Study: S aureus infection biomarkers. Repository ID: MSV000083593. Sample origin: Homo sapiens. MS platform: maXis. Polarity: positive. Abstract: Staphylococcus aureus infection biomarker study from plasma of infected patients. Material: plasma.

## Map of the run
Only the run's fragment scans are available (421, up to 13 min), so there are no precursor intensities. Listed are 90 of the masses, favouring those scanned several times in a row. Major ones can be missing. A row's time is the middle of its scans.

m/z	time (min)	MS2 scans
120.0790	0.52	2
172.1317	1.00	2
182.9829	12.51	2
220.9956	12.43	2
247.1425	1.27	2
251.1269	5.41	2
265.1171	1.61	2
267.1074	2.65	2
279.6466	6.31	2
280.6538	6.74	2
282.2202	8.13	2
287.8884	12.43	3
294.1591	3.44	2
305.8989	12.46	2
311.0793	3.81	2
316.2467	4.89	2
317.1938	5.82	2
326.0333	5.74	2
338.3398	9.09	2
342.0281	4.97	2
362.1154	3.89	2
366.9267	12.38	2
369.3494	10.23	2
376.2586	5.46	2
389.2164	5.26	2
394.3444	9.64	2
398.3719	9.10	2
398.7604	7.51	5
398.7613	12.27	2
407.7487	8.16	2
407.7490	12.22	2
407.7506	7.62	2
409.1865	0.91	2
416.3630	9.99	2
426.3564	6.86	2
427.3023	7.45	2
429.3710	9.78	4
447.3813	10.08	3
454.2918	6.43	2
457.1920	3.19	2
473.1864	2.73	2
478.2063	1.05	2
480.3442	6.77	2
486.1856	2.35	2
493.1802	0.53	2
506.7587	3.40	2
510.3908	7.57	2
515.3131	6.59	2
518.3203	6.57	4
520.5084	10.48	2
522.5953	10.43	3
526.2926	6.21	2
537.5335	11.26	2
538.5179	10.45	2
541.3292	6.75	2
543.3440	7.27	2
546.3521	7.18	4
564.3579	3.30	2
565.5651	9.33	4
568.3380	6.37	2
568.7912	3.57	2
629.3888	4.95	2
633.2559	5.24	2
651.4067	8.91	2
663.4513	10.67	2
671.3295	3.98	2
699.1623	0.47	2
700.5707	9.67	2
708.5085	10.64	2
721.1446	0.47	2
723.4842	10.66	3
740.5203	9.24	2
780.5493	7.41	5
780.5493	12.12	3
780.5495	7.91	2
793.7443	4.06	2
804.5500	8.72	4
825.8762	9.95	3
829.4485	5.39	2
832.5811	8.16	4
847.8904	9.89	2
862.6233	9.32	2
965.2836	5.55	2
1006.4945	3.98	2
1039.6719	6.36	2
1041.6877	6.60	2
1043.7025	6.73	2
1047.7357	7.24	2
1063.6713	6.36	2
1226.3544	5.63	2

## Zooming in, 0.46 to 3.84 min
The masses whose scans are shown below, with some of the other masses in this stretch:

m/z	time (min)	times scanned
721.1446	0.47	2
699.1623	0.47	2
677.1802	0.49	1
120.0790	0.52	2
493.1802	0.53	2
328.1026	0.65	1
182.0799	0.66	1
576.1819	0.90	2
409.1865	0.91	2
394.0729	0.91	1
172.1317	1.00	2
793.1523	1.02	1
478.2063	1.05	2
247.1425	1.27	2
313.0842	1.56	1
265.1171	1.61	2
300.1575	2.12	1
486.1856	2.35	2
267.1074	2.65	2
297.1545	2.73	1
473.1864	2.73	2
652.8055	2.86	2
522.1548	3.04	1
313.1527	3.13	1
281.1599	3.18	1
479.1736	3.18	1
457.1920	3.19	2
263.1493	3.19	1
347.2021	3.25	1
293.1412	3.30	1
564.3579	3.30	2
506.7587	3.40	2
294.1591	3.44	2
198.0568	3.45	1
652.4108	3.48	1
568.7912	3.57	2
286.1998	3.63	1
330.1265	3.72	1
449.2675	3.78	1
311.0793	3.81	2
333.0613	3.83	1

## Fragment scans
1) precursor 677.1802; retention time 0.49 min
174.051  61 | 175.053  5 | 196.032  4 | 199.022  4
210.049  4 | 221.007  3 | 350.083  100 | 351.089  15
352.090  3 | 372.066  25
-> Ion formula C28H34N2NaO16+; adduct and structure open. (p = 0.92). Class: Organooxygen compounds.
Fragment ions:
  174.051 C8H9NNaO2+
  210.049 C11H9NNaO2+

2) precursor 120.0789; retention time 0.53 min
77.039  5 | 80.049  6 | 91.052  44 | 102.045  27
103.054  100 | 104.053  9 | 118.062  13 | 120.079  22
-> By mass alone: 103.054 C8H7+, 80.049 C5H6N+, 77.039 C6H5+. No formula scored well. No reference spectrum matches.

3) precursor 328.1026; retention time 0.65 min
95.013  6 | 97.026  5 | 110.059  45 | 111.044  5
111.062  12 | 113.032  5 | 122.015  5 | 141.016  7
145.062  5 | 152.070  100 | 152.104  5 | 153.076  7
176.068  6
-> [M+H]+ of C14H17NO8; a weak lead is Acetaminophen glucuronide, CC(=O)Nc1ccc(OC2OC(C(=O)O)C(O)C(O)C2O)cc1 or something close to it. (p = 0.70). Class: Organooxygen compounds.
Fragment ions:
  95.013 C5H3O2+
  110.059 C6H8NO+
  141.016 C6H5O4+ loss of C8H13NO4
  145.062 C10H9O+ loss of C4H9NO7
  152.070 C8H10NO2+ loss of C6H8O6
  176.068 C10H10NO2+ loss of C4H8O6

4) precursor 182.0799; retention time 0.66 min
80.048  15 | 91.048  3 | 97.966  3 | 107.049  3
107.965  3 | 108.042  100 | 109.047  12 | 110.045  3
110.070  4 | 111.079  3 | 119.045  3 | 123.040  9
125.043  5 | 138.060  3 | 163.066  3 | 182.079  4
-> Formula candidates: C9H12NO3+, score 0.60. If right, neutral C9H11NO3, [M+H]+. If C9H12NO3+: assigned ions: 108.042 C6H6NO+, 80.048 C5H6N+. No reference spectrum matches.

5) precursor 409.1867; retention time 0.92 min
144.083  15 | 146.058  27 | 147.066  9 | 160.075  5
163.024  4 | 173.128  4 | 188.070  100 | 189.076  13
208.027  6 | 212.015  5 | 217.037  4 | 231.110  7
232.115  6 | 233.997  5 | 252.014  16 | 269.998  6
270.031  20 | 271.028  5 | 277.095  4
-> Tentatively Tryptophan, NC(Cc1c[nH]c2ccccc12)C(=O)O (C11H12N2O2, [2M+H]+). This ion alone may not settle the call. (p = 0.51).
Fragment ions:
  146.058 C9H8NO+
  147.066 C7H7N4+
  160.075 C10H10NO+
  173.128 C8H17N2O2+
  188.070 C11H10NO2+
  189.076 C9H9N4O+
  231.110 C13H15N2O2+ loss of C9H10N2O2
  277.095 C17H13N2O2+ loss of C5H12N2O2

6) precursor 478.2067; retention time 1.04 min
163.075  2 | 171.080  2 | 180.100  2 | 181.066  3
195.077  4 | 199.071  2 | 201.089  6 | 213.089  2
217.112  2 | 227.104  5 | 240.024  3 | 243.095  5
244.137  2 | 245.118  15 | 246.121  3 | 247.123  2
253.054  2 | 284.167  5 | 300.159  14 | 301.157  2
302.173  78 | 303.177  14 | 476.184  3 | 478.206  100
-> Ion C24H32NO9+, likely [M+H]+ of C24H31NO9; structure open. (p = 0.72).
Fragment ions:
  195.077 C14H11O+
  201.089 C13H13O2+
  227.104 C15H15O2+
  300.159 C18H22NO3+ loss of C6H10O6
  302.173 C18H24NO3+ loss of C6H8O6
  478.206 C24H32NO9+ (precursor)
Chance of each structure for C24H31NO9 [M+H]+:
  0.42 COc1ccc2c3c1OC1C(OC4OC(C(=O)O)C(O)C(O)C4O)CCC4C(C2)N(C)CCC341
  0.58 something else

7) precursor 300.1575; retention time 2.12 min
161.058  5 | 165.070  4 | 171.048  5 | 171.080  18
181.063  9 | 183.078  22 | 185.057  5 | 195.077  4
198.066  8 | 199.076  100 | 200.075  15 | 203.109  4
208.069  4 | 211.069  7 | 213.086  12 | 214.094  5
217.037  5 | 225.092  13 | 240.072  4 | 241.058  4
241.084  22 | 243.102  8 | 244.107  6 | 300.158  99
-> Ion formula C18H22NO3+; adduct and structure open. This scan alone may not settle the call.

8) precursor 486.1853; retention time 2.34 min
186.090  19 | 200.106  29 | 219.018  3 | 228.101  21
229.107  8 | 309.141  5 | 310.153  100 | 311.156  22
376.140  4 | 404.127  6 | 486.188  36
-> [M+H]+ of C24H27N3O8; a weak lead is Cc1nccn1CC1CCc2c(c3cccc(OC4OC(C(=O)O)C(O)C(O)C4O)c3n2C)C1=O or something close to it. (p = 0.61). Class: Indoles and derivatives.
Fragment ions:
  186.090 C12H12NO+
  200.106 C13H14NO+
  228.101 C14H14NO2+
  309.141 C15H21N2O5+ loss of C9H7NO3
  310.153 C18H20N3O2+ loss of C6H8O6
  404.127 C20H22NO8+ loss of C4H6N2
  486.188 C24H28N3O8+ (precursor)

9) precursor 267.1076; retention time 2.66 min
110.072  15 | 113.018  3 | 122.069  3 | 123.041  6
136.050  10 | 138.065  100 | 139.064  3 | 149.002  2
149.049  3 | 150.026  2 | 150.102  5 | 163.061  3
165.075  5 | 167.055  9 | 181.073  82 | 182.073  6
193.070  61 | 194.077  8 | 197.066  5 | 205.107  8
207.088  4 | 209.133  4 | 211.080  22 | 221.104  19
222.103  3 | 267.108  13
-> Level 3: C11H14N4O4 | [M+H]+ | 1-(3-carboxypropyl)-3,7-dimethylxanthine or isomer | Cn1cnc2c1c(=O)n(CCCC(=O)O)c(=O)n2C.
Fragment ions:
  122.069 C6H8N3+ loss of C5H7NO4
  136.050 C6H6N3O+ loss of C5H9NO3
  138.065 C6H8N3O+ loss of C5H7NO3
  150.102 C8H12N3+ loss of C3H3NO4
  165.075 C7H9N4O+ loss of C4H6O3
  193.070 C8H9N4O2+ loss of C3H6O2
  205.107 C10H13N4O+ loss of CH2O3
  211.080 C8H11N4O3+ loss of C3H4O
  267.108 C11H15N4O4+ (precursor)

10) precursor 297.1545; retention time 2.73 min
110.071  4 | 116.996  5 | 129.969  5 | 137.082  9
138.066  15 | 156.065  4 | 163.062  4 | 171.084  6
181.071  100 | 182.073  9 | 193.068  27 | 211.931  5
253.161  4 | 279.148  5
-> Ion C13H21N4O4+, likely [M+H]+ of C13H20N4O4; structure open. (p = 0.96). Class: Imidazopyrimidines.
Fragment ions:
  110.071 C5H8N3+ loss of C8H13NO4
  137.082 C6H9N4+ loss of C7H12O4
  138.066 C6H8N3O+ loss of C7H13NO3
  156.065 C7H10NO3+ loss of C6H11N3O
  181.071 C7H9N4O2+ loss of C6H12O2
Chance of each structure for C13H20N4O4 [M+H]+:
  0.22 1-(5,6-dihydroxyhexyl)-3,7-dimethylpurine-2,6-dione, Cn1cnc2c1c(=O)n(CCCCC(O)CO)c(=O)n2C
  0.14 1-(6,6-dihydroxyhexyl)-3,7-dimethylpurine-2,6-dione, Cn1cnc2c1c(=O)n(CCCCCC(O)O)c(=O)n2C
  0.08 1-(4,5-dihydroxyhexyl)-3,7-dimethylpurine-2,6-dione, CC(O)C(O)CCCn1c(=O)c2c(ncn2C)n(C)c1=O
  0.05 CC(O)CC(O)CCn1c(=O)c2c(ncn2C)n(C)c1=O (in silico)
  0.51 something else

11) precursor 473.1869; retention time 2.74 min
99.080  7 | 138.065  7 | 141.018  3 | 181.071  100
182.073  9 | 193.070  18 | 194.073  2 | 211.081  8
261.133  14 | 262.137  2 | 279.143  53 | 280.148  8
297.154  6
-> Ion C19H29N4O10+, likely [M+H]+ of C19H28N4O10; structure open. (p = 0.98). Class: Organooxygen compounds.
Fragment ions:
  99.080 C6H11O+
  138.065 C6H8N3O+
  261.133 C13H17N4O2+
  297.154 C13H21N4O4+ loss of C6H8O6
Chance of each structure for C19H28N4O10 [M+H]+:
  0.08 CC(OC1OC(C(=O)O)C(O)C(O)C1O)C(O)CCCn1c(=O)c2c(ncn2C)n(C)c1=O (in silico)
  0.03 Cn1cnc2c1c(=O)n(CCCCC(O)COC1OC(C(=O)O)C(O)C(O)C1O)c(=O)n2C (in silico)
  0.89 something else

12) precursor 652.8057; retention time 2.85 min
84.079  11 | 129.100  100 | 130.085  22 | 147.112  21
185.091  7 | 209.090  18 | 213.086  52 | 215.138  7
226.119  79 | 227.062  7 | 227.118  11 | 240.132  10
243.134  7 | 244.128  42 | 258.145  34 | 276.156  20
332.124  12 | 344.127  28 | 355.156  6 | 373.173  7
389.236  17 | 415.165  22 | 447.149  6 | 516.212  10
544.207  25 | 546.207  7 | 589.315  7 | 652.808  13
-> By mass alone: 84.079 C5H10N+. No formula scored well. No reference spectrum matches.

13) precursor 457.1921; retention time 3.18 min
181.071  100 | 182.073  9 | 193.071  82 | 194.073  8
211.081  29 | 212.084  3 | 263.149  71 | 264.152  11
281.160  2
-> Ion C19H29N4O9+, likely [M+H]+ of C19H28N4O9; structure open. (p = 0.94).
Fragment ions:
  193.071 C8H9N4O2+
  211.081 C8H11N4O3+
  263.149 C13H19N4O2+ loss of C6H10O7
Chance of each structure for C19H28N4O9 [M+H]+:
  0.18 CC(CCCCn1c(=O)c2c(ncn2C)n(C)c1=O)OC1OC(C(=O)O)C(O)C(O)C1O (in silico)
  0.03 Cn1cnc2c1c(=O)n(CCCC(C)(C)OC1OC(C(=O)O)C(O)C(O)C1O)c(=O)n2C (in silico)
  0.79 something else

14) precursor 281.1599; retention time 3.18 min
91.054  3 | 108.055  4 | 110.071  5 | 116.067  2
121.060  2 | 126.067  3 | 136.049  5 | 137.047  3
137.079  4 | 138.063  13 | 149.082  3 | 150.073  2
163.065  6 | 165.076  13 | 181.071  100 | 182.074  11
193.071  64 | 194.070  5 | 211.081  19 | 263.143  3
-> Lisofylline, C13H20N4O3, [M+H]+, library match (level 2). SMILES OC(C)CCCCn1c(=O)c2c(ncn2C)n(C)c1=O.
Fragment ions:
  108.055 C5H6N3+ loss of C8H15NO3
  136.049 C6H6N3O+ loss of C7H15NO2
  165.076 C7H9N4O+ loss of C6H12O2
  181.071 C7H9N4O2+ (piece *n1c(=O)c2c(ncn2C)n(C)c1=O)
  193.071 C8H9N4O2+ (piece *Cn1c(=O)c2c(ncn2C)n(C)c1=O)

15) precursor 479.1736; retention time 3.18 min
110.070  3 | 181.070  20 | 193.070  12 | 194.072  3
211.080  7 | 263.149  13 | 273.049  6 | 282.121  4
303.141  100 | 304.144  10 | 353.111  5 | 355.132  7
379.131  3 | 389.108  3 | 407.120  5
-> Comes out with scan 13, and together they fit one molecule, C19H28N4O9, as [M+H]+ there and [M+Na]+ here. That would make the ion C19H28N4NaO9+.

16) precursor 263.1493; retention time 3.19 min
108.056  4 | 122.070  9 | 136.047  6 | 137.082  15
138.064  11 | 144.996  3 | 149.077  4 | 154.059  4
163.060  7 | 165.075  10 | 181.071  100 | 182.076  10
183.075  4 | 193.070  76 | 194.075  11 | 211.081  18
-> Comes out with scan 14, and together they fit one molecule, C13H20N4O3, as [M+H]+ there and [M+H-H2O]+ here. So this ion is probably C13H19N4O2+.
Fragment ions:
  122.070 C6H8N3+ loss of C7H11NO2
  137.082 C6H9N4+ loss of C7H10O2
  138.064 C6H8N3O+ loss of C7H11NO
  163.060 C7H7N4O+ loss of C6H12O
  165.075 C7H9N4O+ loss of C6H10O
  181.071 C7H9N4O2+ loss of C6H10
  193.070 C8H9N4O2+ loss of C5H10

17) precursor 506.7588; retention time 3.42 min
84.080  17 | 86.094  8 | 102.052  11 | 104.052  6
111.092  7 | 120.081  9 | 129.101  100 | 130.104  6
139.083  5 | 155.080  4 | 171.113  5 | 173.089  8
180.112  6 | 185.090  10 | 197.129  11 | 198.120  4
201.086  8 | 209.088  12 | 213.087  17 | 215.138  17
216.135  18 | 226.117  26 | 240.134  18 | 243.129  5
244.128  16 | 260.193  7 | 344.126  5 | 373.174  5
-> By mass alone: 120.081 C8H10N+, 111.092 C6H11N2+, 86.094 C5H12N+, 84.080 C5H10N+. Possible markers: 84.080 (lysine or pipecolate immonium). No formula scored well. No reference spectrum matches.

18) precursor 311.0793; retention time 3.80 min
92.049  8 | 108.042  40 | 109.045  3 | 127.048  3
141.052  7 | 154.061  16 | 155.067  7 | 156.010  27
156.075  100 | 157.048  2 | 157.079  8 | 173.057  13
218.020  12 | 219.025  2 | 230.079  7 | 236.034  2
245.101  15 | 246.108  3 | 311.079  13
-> [M+H]+ of C12H14N4O4S, probably Sulfadimethoxine, COc1cc(NS(=O)(=O)c2ccc(N)cc2)nc(OC)n1. (p = 0.78). Class: Benzene and substituted derivatives.
Fragment ions:
  92.049 C6H6N+ (piece *c1ccc(N)cc1)
  156.010 C6H6NO2S+ (piece *S(=O)(=O)c1ccc(N)cc1)
  156.075 C6H10N3O2+ (piece *Nc1cc(OC)nc(OC)n1)
  218.020 C6H8N3O4S+ (piece *S(=O)(=O)Nc1cc(OC)nc(OC)n1)
  245.101 C12H13N4O2+ loss of H2O2S
  311.079 C12H15N4O4S+ (precursor)
Chance of each structure for C12H14N4O4S [M+H]+:
  0.78 Sulfadimethoxine, COc1cc(NS(=O)(=O)c2ccc(N)cc2)nc(OC)n1
  0.09 sulphamoprine, COc1cc(OC)nc(NS(=O)(=O)c2ccc(N)cc2)n1
  0.05 Sulfadoxine, COc1ncnc(NS(=O)(=O)c2ccc(N)cc2)c1OC
  0.08 something else

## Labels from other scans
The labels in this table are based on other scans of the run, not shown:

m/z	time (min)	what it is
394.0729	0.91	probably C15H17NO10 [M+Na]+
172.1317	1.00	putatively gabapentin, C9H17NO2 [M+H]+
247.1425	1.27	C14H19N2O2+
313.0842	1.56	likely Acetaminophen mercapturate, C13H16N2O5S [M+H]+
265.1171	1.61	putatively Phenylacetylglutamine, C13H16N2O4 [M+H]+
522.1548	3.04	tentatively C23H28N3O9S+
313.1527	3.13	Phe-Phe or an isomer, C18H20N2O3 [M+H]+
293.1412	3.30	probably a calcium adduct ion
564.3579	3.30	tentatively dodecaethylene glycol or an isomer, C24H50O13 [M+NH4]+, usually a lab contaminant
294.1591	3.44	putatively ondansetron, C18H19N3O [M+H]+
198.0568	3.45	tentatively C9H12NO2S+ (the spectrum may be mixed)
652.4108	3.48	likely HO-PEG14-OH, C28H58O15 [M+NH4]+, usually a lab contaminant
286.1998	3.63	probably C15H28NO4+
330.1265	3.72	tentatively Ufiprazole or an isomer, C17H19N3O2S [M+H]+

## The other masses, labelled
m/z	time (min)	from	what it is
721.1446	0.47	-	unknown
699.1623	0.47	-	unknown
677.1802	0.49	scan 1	C28H34N2NaO16+
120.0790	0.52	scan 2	unknown
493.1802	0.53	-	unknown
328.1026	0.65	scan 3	tentatively Acetaminophen glucuronide or an isomer, C14H17NO8 [M+H]+
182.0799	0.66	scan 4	unknown
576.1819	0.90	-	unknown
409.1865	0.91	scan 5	tentatively Tryptophan, C11H12N2O2 [2M+H]+
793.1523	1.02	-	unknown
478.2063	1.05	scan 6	probably C24H31NO9 [M+H]+
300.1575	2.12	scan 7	probably C18H22NO3+
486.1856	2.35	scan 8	tentatively Cc1nccn1CC1CCc2c(c3cccc(OC4OC(C(=O)O)C(O)C(O)C4O)c3n2C)C1=O or an isomer, C24H27N3O8 [M+H]+
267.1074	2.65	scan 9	tentatively 1-(3-carboxypropyl)-3,7-dimethylxanthine or an isomer, C11H14N4O4 [M+H]+
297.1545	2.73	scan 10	probably C13H20N4O4 [M+H]+
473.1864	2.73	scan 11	probably C19H28N4O10 [M+H]+
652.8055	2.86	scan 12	unknown
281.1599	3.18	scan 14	putatively Lisofylline, C13H20N4O3 [M+H]+
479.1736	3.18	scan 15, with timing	probably [M+Na]+ of the molecule that gives 457.1920 (C19H28N4O9)
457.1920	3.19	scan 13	probably C19H28N4O9 [M+H]+
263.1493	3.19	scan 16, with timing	probably [M+H-H2O]+ of the molecule that gives 281.1599 (putatively Lisofylline)
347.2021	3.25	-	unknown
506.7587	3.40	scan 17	unknown
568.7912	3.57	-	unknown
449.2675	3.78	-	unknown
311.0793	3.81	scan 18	likely Sulfadimethoxine, C12H14N4O4S [M+H]+, often an added standard
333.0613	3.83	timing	probably [M+Na]+ of the molecule that gives 311.0793 (likely Sulfadimethoxine), often an added standard

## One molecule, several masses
- At 3.18 min, 2 masses probably come from one molecule, putatively Lisofylline (C13H20N4O3): 281.1599 [M+H]+ and 263.1493 [M+H-H2O]+.
- At 3.19 min, 2 masses probably come from one molecule, C19H28N4O9: 457.1920 [M+H]+ and 479.1736 [M+Na]+.
- At 3.81 min, 2 masses probably come from one molecule, likely Sulfadimethoxine (C12H14N4O4S), often an added standard: 311.0793 [M+H]+ and 333.0613 [M+Na]+.